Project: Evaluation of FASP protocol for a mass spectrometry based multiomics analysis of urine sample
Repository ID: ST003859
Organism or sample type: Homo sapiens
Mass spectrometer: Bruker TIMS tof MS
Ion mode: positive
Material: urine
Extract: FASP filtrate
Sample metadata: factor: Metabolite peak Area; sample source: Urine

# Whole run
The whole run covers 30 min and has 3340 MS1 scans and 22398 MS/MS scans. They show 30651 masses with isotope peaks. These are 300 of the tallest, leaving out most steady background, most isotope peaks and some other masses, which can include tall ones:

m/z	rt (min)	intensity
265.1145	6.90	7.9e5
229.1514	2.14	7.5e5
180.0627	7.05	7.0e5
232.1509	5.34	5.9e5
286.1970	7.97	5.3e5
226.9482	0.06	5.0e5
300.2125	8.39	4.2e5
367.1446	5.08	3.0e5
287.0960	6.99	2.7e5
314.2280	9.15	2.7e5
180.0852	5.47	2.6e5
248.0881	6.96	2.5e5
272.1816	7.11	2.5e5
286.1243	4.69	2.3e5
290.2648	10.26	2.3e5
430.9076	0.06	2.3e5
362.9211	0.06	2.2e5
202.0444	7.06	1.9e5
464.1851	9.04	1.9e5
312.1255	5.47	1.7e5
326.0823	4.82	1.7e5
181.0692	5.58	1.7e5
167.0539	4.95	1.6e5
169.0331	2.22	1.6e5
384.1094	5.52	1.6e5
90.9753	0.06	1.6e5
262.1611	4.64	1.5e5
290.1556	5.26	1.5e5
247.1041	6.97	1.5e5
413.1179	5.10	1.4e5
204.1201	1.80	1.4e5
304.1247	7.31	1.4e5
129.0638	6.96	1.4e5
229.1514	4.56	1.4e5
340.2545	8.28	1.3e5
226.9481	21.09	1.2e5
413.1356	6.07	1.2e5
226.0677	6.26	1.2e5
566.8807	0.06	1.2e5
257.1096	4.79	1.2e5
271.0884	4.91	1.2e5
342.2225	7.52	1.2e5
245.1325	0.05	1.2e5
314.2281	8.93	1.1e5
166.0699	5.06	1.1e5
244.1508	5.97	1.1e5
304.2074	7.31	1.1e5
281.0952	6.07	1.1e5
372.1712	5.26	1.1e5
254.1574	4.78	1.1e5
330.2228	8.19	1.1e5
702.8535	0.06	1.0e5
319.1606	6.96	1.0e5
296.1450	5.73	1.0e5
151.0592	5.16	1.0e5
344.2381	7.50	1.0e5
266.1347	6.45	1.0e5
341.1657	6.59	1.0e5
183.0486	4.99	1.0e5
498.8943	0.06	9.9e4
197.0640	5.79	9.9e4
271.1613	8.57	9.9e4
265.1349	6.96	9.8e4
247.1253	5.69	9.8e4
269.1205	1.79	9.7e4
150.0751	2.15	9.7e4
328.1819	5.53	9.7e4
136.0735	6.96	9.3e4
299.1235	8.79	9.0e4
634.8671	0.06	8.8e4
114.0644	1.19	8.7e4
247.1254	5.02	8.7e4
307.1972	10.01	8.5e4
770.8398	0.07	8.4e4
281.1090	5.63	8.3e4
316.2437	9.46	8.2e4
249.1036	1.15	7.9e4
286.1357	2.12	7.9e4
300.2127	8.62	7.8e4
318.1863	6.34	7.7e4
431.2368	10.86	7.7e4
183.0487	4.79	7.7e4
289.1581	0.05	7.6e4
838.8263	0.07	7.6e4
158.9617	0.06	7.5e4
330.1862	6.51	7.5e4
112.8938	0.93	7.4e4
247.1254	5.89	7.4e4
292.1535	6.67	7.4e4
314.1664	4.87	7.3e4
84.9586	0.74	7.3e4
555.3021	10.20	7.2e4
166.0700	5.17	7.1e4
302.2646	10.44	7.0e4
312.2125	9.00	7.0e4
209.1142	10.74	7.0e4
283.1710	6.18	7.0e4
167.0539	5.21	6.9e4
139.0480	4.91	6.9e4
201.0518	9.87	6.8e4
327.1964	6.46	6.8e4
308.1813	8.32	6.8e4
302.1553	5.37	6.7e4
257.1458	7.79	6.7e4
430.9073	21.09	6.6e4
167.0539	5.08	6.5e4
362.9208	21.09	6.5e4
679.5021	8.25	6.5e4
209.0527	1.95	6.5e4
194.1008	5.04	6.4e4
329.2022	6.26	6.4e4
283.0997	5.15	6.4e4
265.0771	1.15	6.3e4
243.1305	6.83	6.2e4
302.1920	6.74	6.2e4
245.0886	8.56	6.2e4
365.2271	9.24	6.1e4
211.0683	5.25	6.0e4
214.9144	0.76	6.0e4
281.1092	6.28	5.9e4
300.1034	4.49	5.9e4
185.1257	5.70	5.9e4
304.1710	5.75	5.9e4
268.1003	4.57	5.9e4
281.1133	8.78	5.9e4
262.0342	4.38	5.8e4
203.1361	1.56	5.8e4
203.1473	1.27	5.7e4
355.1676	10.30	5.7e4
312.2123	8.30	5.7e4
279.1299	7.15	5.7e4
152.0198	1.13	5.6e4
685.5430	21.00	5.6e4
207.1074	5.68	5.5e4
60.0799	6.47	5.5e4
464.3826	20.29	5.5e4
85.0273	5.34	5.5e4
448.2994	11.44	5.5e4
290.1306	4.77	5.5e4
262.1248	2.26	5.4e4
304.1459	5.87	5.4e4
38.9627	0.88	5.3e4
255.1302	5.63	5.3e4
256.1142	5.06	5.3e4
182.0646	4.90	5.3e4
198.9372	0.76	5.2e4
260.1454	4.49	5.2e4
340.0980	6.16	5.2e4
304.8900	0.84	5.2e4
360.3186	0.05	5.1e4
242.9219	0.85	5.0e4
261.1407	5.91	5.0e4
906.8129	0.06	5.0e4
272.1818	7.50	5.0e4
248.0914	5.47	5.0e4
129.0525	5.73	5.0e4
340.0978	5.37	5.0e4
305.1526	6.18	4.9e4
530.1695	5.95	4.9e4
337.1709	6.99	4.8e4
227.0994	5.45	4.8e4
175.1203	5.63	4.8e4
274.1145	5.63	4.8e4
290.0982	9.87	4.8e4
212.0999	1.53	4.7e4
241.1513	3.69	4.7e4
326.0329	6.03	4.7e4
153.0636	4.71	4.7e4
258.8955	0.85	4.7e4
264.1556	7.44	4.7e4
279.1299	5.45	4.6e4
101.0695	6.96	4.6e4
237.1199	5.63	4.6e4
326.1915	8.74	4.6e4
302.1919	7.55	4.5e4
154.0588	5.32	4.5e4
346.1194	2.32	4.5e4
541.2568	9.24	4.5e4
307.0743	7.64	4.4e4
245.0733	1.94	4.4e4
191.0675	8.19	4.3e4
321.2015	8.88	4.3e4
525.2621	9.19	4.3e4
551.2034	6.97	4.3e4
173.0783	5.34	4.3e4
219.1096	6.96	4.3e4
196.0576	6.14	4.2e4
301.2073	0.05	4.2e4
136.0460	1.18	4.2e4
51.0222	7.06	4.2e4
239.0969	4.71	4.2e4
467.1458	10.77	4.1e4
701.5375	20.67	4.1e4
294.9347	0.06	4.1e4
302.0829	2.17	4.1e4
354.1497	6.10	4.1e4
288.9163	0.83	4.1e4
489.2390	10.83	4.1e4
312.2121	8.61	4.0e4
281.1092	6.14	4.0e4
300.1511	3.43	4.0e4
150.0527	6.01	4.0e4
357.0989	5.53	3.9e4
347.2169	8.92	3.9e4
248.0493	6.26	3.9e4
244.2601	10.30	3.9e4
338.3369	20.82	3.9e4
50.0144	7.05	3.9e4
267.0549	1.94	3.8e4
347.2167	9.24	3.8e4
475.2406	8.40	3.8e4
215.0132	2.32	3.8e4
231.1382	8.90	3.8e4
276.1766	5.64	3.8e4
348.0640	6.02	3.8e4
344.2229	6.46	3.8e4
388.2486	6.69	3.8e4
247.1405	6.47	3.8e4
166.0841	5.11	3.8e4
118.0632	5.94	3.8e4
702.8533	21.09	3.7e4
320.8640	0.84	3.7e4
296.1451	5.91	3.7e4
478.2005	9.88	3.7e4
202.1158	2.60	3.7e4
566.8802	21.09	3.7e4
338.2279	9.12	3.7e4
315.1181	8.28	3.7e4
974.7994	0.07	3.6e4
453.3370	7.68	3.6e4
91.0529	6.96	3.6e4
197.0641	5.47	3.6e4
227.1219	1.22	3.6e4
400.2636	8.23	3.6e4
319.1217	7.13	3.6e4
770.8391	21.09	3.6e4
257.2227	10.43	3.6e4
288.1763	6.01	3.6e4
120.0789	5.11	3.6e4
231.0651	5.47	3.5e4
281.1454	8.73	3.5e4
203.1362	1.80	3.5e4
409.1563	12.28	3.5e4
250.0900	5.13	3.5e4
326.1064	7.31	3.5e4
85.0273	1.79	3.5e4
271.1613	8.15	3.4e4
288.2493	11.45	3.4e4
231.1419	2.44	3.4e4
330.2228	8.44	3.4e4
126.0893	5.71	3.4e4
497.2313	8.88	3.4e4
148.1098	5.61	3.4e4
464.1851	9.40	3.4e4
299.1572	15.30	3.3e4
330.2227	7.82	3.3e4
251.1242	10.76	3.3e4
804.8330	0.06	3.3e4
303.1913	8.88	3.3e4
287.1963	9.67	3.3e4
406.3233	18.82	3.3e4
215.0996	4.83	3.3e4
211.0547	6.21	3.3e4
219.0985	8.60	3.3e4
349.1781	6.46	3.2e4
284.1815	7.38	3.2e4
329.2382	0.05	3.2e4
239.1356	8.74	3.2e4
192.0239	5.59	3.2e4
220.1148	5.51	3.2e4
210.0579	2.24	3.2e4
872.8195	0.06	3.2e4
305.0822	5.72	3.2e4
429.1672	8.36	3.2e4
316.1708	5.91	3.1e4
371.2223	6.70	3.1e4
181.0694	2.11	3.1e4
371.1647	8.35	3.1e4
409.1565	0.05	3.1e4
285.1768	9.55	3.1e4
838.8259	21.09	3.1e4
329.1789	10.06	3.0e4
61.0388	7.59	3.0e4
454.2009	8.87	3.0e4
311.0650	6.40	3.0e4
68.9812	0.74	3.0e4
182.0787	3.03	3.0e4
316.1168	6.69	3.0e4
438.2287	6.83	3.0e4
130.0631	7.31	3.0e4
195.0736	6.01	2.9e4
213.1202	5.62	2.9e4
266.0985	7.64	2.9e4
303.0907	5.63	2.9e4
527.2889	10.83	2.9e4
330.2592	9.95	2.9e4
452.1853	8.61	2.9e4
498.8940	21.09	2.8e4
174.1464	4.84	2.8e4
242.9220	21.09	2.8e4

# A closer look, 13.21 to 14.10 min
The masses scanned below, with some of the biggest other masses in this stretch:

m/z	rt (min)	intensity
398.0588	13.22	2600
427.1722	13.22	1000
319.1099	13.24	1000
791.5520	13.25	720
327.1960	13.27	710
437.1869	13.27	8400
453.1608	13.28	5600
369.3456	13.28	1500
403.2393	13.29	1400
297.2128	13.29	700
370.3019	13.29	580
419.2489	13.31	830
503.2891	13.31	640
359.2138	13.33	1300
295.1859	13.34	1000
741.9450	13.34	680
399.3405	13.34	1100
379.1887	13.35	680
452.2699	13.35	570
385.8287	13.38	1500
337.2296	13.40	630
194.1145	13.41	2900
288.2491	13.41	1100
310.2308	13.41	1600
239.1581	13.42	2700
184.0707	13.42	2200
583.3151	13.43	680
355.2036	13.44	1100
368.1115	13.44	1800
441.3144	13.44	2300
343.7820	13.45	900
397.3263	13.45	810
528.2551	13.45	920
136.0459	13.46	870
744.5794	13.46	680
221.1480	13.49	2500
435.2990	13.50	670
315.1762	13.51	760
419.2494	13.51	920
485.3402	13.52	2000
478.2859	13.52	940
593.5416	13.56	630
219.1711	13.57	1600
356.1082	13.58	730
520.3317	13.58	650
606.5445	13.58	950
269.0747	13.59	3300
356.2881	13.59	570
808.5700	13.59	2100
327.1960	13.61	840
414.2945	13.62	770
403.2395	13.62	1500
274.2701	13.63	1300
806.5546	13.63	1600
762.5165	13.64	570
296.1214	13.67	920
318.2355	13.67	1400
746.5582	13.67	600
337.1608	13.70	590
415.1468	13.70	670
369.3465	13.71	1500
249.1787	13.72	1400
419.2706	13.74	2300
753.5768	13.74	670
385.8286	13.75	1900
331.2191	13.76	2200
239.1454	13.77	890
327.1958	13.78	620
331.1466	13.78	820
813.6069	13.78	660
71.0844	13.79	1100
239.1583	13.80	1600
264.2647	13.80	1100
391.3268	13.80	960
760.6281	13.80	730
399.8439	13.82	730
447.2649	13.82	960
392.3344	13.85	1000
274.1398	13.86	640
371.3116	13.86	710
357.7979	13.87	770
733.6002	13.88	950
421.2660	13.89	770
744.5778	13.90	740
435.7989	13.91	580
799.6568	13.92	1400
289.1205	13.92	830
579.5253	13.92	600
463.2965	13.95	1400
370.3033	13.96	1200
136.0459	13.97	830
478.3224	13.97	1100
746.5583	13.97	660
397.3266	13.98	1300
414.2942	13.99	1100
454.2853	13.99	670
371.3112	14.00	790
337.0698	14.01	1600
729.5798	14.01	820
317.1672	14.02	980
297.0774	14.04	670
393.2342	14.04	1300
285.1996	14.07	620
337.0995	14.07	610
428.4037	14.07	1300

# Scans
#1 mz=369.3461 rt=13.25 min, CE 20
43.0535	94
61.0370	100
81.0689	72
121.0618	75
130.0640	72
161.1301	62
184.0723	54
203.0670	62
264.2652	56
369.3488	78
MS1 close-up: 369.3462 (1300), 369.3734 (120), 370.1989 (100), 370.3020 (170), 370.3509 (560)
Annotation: Low-mass fragments fit 43.0535 C3H7+.

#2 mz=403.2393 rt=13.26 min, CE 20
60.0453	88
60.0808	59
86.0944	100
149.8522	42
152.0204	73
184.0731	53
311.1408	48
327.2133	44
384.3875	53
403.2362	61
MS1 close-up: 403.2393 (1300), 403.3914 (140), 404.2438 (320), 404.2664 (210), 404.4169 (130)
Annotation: Low-mass fragments fit 86.0944 C5H12N+, 60.0808 C3H10N+, 60.0453 C2H6NO+.

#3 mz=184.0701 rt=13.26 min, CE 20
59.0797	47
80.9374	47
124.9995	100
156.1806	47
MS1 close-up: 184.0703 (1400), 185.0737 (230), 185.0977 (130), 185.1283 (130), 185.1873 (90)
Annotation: The ion is C5H15NO4P+. Possibly formed in the source. Some main peaks are unassigned, so the spectrum may be mixed.

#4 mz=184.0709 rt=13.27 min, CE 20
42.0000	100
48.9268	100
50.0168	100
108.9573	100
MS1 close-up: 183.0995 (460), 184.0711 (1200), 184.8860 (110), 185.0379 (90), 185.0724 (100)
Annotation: Best ion formula, uncertain: C7H10N3O3+. This scan alone may not settle the call. Some main peaks are unassigned, so the spectrum may be mixed.

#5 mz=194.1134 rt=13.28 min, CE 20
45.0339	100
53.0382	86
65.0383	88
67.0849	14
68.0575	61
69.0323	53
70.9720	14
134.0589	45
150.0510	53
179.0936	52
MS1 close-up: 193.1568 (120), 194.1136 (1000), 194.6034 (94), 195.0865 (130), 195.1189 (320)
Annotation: Low-mass fragments fit 45.0339 C2H5O+.

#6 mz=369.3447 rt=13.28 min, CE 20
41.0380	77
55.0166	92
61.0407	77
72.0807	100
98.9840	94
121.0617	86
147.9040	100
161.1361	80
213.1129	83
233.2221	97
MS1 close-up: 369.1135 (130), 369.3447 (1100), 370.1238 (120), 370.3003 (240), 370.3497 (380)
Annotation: Ranked ion formulas (unconfirmed): C22H45N2O2+, score 0.24. Low-mass fragments fit 72.0807 C4H10N+, 55.0166 C3H3O+, 41.0380 C3H5+.

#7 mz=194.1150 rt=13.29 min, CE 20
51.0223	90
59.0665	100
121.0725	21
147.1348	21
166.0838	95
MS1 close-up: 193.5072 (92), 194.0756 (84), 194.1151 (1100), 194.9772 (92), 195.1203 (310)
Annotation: Best ion formula, uncertain: C11H16NO2+. This scan alone may not settle the call. (p = 0.84).
Annotated peaks:
- 51.0223: C4H3+
- 166.0838: C9H12NO2+

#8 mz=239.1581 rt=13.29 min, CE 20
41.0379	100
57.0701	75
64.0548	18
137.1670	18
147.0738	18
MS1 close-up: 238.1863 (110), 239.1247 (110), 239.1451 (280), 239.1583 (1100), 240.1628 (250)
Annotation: Low-mass fragments fit 57.0701 C4H9+, 41.0379 C3H5+.

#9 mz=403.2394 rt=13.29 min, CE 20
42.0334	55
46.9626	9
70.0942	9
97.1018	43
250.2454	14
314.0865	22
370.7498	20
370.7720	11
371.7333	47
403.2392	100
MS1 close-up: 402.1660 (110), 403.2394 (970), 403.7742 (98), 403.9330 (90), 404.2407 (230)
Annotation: Low-mass fragments fit 97.1018 C7H13+, 42.0334 C2H4N+.

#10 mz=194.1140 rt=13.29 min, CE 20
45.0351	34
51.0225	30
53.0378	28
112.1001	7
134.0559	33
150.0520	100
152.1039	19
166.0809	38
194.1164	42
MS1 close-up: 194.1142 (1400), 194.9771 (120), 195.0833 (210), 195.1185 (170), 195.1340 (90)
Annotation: The ion is C11H16NO2+. This scan alone may not settle the call. Some main peaks are unassigned, so the spectrum may be mixed.

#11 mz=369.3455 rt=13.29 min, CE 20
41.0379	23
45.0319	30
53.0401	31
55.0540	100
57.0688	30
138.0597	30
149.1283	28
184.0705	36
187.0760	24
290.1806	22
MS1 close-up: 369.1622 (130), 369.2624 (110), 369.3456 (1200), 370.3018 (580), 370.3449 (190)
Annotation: Low-mass fragments fit 57.0688 C4H9+, 55.0540 C4H7+, 53.0401 C4H5+, 45.0319 C2H5O+, 41.0379 C3H5+.

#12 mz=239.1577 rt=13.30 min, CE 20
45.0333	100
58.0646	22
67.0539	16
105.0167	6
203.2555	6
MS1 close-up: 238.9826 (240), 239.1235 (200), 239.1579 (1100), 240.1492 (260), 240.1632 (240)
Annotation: Low-mass fragments fit 58.0646 C3H8N+, 45.0333 C2H5O+.

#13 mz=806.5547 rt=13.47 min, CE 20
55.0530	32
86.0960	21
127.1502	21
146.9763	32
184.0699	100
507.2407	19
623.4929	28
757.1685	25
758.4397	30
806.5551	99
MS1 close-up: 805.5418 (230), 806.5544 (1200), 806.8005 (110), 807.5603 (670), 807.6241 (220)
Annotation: Tentatively the lipid PC 38:6 (C46H80NO8P, [M+H]+). This scan alone may not settle the call. (p = 0.62).
Annotated peaks:
- 55.0530: C4H7+
- 86.0960: C5H12N+

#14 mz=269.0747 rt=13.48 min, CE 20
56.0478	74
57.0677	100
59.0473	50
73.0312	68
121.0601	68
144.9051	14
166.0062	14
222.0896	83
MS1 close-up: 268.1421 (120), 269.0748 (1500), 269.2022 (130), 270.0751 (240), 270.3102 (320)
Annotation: Low-mass fragments fit 59.0473 C3H7O+, 57.0677 C4H9+, 56.0478 C3H6N+.

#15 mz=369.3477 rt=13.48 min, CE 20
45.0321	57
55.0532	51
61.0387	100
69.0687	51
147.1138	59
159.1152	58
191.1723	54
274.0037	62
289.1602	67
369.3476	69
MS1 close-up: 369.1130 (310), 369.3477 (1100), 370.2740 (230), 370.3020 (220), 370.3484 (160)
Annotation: Low-mass fragments fit 69.0687 C5H9+, 55.0532 C4H7+, 45.0321 C2H5O+.

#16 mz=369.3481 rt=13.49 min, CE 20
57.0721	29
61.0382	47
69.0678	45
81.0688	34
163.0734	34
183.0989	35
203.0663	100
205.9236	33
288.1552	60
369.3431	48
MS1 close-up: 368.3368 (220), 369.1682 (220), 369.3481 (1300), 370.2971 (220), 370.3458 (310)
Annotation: Low-mass fragments fit 69.0678 C5H9+.

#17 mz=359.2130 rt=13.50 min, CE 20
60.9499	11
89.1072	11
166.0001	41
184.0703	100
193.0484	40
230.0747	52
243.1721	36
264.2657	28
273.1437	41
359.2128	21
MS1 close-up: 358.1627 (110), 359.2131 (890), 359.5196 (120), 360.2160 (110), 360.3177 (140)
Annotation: Low-mass fragments fit 89.1072 C4H13N2+.

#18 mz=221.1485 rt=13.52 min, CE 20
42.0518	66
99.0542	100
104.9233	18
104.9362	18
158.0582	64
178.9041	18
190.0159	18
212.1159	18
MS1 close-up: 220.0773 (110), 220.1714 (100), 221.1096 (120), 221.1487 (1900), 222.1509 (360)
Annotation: Best ion formula, uncertain: C12H22NaO2+. This scan alone may not settle the call. Some main peaks are unassigned, so the spectrum may be mixed.

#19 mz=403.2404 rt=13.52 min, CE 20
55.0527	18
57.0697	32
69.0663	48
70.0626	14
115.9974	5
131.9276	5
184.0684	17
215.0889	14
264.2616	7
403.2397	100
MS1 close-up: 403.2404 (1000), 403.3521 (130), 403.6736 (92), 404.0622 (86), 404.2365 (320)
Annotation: Low-mass fragments fit 57.0697 C4H9+, 55.0527 C4H7+.

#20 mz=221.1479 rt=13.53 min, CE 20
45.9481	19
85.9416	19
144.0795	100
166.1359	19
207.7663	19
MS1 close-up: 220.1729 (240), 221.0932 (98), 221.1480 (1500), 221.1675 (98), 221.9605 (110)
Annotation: Best ion formula, uncertain: C12H22NaO2+. This scan alone may not settle the call. Some main peaks are unassigned, so the spectrum may be mixed.

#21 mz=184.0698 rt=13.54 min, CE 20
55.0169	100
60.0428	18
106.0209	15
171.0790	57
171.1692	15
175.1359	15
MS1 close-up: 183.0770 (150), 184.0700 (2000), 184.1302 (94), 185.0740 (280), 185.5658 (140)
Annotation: Best ion formula, uncertain: C7H10N3O3+. This scan alone may not settle the call. (p = 0.81).
Chance of each structure:
- Misonidazole, COCC(O)Cn1ccnc1[N+](=O)[O-] as [M+H-H2O]+ (27%)
- ethyl 2-amino-4-hydroxypyrimidine-5-carboxylate, CCOC(=O)c1cnc(N)nc1O as [M+H]+ (4%)
- none of these (69%)
Annotated peaks:
- 55.0169: C3H3O+
- 60.0428: C2H6NO+

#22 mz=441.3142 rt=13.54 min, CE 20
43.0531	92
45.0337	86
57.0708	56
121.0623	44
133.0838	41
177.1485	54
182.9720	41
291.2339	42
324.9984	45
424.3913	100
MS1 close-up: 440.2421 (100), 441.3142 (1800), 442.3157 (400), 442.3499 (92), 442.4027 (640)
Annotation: Low-mass fragments fit 57.0708 C4H9+, 45.0337 C2H5O+, 43.0531 C3H7+.

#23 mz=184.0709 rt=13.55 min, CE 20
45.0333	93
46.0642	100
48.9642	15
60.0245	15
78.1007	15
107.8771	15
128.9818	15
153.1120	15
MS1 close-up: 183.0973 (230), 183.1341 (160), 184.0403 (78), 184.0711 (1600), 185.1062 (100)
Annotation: The ion is C5H15NO4P+. Possibly formed in the source. (p = 0.92).
Annotated peaks:
- 45.0333: C2H5O+
- 46.0642: C2H8N+

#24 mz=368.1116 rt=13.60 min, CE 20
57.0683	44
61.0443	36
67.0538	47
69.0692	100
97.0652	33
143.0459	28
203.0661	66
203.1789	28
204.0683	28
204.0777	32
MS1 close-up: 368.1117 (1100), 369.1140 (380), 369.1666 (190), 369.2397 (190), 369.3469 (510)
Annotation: Low-mass fragments fit 69.0692 C5H9+, 57.0683 C4H9+.

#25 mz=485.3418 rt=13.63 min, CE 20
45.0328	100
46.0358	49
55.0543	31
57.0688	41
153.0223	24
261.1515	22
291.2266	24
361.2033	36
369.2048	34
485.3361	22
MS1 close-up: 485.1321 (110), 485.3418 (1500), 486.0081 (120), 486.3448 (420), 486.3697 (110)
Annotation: Low-mass fragments fit 57.0688 C4H9+, 55.0543 C4H7+, 45.0328 C2H5O+.

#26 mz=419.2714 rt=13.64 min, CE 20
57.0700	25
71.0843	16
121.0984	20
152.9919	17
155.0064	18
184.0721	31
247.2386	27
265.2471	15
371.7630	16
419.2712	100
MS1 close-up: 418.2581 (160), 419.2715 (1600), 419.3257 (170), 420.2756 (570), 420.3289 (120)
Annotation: Low-mass fragments fit 71.0843 C5H11+, 57.0700 C4H9+.

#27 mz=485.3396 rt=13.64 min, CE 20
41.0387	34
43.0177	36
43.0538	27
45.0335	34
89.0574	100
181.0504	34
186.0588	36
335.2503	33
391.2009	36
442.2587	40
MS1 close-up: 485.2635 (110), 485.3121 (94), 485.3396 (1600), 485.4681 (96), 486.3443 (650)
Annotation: Low-mass fragments fit 89.0574 C4H9O2+, 45.0335 C2H5O+, 43.0538 C3H7+, 43.0177 C2H3O+, 41.0387 C3H5+.

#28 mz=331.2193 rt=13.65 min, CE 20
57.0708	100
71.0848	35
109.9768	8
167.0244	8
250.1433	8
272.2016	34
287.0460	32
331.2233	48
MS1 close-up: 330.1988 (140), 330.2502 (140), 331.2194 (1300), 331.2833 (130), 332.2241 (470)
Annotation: Low-mass fragments fit 71.0848 C5H11+, 57.0708 C4H9+.

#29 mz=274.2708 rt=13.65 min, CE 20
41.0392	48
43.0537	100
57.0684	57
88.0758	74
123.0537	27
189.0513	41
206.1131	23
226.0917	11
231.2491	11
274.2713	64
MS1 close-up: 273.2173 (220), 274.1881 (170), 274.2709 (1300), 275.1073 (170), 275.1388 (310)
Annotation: The ion is C16H36NO2+. (p = 0.96).
Annotated peaks:
- 41.0392: C3H5+
- 43.0537: C3H7+
- 57.0684: C4H9+
- 274.2713: C16H36NO2+ (precursor)

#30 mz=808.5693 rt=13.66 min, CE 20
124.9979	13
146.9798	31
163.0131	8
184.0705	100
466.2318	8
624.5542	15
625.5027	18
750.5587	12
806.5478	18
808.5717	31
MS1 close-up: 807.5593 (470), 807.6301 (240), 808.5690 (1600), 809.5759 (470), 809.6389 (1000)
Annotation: Best ion formula, uncertain: C42H83NO11P+. (p = 0.58).
Chance of each structure for C42H82NO11P [M+H]+:
- CCCCCCCCCCCCCCCC(=O)OCC(COP(=O)([O-])OCC[N+](C)(C)C)OC(=O)CCCCCCCC1OOC(CCCCCCCC)O1 (44%)
- none of these (56%)
Annotated peaks:
- 124.9979: C2H6O4P+
- 163.0131: C5H8O4P+
- 184.0705: C5H15NO4P+
- 624.5542: C38H74NO5+
- 750.5587: C40H81NO9P+
- 808.5717: C42H83NO11P+ (precursor)

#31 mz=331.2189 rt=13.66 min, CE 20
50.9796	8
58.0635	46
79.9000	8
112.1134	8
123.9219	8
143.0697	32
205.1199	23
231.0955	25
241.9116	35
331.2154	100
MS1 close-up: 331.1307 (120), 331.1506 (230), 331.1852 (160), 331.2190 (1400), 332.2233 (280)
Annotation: Low-mass fragments fit 112.1134 C7H14N+, 58.0635 C3H8N+.

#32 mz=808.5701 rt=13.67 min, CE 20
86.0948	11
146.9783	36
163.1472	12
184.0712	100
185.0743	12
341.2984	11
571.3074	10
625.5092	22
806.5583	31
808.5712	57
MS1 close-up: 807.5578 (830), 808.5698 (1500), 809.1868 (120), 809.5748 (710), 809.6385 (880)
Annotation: Best ion formula, uncertain: C46H83NO8P+. This scan alone may not settle the call. (p = 0.68).
Annotated peaks:
- 86.0948: C5H12N+
- 163.1472: C12H19+
- 184.0712: C5H15NO4P+

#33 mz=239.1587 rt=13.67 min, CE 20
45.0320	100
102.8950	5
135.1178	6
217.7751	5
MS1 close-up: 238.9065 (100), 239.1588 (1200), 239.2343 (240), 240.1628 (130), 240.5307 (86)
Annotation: Best ion formula, uncertain: C12H24NaO3+. This ion alone may not settle the call. (p = 0.55).
Annotated peaks:
- 45.0320: C2H5O+
- 135.1178: C10H15+

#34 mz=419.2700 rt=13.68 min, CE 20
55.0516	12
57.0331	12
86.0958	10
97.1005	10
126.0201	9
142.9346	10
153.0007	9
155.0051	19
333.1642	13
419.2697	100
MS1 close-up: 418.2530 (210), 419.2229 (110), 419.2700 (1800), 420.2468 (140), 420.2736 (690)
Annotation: Low-mass fragments fit 97.1005 C7H13+, 86.0958 C5H12N+, 57.0331 C3H5O+.

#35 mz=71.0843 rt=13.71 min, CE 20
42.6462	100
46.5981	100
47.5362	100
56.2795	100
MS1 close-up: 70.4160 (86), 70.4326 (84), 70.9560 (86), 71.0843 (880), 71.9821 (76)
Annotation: The ion is C5H11+. Possibly formed in the source. Some main peaks are unassigned, so the spectrum may be mixed.

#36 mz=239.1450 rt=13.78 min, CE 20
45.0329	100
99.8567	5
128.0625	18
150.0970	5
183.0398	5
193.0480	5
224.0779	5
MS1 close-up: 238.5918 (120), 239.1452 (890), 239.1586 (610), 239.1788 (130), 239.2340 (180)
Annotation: Ranked ion formulas (unconfirmed): C14H23OS+, score 0.27; C10H23O6+, score 0.09. Low-mass fragments fit 45.0329 C2H5O+. The spectrum may be mixed.

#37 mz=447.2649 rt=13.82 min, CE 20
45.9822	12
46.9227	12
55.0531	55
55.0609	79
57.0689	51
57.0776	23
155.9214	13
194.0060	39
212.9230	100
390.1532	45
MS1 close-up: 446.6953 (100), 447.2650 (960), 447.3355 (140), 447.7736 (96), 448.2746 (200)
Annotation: Low-mass fragments fit 57.0689 C4H9+, 55.0531 C4H7+.

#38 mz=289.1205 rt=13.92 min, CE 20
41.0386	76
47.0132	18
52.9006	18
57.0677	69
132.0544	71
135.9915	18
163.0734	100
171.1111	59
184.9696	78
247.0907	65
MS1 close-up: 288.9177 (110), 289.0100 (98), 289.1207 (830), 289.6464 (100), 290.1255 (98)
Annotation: Low-mass fragments fit 57.0677 C4H9+, 41.0386 C3H5+.

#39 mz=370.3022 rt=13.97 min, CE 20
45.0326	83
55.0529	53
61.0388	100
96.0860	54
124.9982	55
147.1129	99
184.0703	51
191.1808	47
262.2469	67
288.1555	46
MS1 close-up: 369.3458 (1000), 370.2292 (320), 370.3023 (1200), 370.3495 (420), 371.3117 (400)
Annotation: Ranked ion formulas (unconfirmed): C20H40N3O3+, score 0.23. Low-mass fragments fit 55.0529 C4H7+, 45.0326 C2H5O+. The spectrum may be mixed.

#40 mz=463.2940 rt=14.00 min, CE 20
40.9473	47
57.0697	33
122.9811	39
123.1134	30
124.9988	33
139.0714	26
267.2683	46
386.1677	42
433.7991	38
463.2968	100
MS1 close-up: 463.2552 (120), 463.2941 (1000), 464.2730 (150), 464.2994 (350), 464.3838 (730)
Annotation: Low-mass fragments fit 57.0697 C4H9+.

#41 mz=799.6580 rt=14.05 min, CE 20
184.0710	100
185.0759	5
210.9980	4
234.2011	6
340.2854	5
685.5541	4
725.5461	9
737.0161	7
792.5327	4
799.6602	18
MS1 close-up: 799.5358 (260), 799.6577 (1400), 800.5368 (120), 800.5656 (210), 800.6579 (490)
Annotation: Probably SM 41:2;O2, C46H91N2O6P, as [M+H]+. (p = 0.75).
Annotated peaks:
- 184.0710: C5H15NO4P+
- 799.6602: C46H92N2O6P+ (precursor)

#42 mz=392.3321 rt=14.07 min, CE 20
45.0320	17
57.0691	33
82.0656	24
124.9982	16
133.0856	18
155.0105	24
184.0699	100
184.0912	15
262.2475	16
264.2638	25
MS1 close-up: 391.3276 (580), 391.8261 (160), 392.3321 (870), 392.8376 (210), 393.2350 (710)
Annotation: Low-mass fragments fit 82.0656 C5H8N+, 57.0691 C4H9+, 45.0320 C2H5O+. The spectrum may be mixed.

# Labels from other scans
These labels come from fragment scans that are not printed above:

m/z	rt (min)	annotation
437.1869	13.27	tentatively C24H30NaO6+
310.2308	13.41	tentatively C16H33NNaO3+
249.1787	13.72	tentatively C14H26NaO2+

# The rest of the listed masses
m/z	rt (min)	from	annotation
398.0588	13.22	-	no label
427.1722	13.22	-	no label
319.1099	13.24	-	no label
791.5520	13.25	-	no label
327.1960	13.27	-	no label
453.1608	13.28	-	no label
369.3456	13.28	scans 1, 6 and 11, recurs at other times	no label (perhaps background, or a peak's tail)
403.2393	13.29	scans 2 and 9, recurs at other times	no label (perhaps background, or a peak's tail)
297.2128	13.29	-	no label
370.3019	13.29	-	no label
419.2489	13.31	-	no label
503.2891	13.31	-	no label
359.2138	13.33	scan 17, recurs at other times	no label (perhaps background, or a peak's tail)
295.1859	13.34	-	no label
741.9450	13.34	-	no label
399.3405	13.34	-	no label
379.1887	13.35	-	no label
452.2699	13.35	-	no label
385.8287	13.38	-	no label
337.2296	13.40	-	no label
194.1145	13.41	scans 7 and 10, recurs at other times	tentatively C11H16NO2+ (perhaps background, or a peak's tail)
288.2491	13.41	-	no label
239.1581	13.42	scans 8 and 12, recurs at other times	no label (perhaps background, or a peak's tail)
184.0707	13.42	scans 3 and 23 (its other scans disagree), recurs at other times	probably C5H15NO4P+ (the spectrum may be mixed) (perhaps background, or a peak's tail)
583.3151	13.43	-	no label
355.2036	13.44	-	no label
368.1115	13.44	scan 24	no label
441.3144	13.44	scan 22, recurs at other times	no label (perhaps background, or a peak's tail)
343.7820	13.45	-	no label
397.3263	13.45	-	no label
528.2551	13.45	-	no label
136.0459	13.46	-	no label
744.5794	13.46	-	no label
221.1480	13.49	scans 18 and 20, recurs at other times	tentatively C12H22NaO2+ (the spectrum may be mixed) (perhaps background, or a peak's tail)
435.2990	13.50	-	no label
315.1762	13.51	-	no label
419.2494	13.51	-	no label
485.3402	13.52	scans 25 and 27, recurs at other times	no label (perhaps background, or a peak's tail)
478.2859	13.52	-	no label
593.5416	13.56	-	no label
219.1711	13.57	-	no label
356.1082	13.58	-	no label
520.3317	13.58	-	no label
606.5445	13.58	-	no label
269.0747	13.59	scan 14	no label
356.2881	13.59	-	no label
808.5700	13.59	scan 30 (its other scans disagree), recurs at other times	tentatively C42H83NO11P+ (perhaps background, or a peak's tail)
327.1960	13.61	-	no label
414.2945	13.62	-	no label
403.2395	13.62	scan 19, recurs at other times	no label (perhaps background, or a peak's tail)
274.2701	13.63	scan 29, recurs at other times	C16H36NO2+ (perhaps background, or a peak's tail)
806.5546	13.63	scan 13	tentatively PC 38:6, C46H80NO8P [M+H]+
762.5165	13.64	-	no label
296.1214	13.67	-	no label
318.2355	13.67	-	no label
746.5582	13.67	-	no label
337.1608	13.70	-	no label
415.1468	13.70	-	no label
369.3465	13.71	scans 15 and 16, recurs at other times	no label (perhaps background, or a peak's tail)
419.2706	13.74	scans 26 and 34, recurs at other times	no label (perhaps background, or a peak's tail)
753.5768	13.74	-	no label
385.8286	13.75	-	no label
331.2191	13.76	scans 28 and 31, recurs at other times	no label (perhaps background, or a peak's tail)
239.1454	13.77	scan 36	no label
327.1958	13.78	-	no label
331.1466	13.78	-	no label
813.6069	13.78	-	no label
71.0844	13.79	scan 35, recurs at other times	probably C5H11+ (the spectrum may be mixed) (perhaps background, or a peak's tail)
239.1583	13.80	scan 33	tentatively C12H24NaO3+
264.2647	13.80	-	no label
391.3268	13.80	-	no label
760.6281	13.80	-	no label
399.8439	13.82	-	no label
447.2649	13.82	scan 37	no label
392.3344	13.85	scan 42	no label
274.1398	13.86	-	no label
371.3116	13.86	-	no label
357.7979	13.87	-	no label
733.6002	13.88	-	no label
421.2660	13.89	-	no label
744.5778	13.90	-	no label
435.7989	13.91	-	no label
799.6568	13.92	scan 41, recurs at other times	likely SM 41:2;O2, C46H91N2O6P [M+H]+ (perhaps background, or a peak's tail)
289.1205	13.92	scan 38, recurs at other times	no label (perhaps background, or a peak's tail)
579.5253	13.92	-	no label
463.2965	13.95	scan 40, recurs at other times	no label (perhaps background, or a peak's tail)
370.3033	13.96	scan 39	no label
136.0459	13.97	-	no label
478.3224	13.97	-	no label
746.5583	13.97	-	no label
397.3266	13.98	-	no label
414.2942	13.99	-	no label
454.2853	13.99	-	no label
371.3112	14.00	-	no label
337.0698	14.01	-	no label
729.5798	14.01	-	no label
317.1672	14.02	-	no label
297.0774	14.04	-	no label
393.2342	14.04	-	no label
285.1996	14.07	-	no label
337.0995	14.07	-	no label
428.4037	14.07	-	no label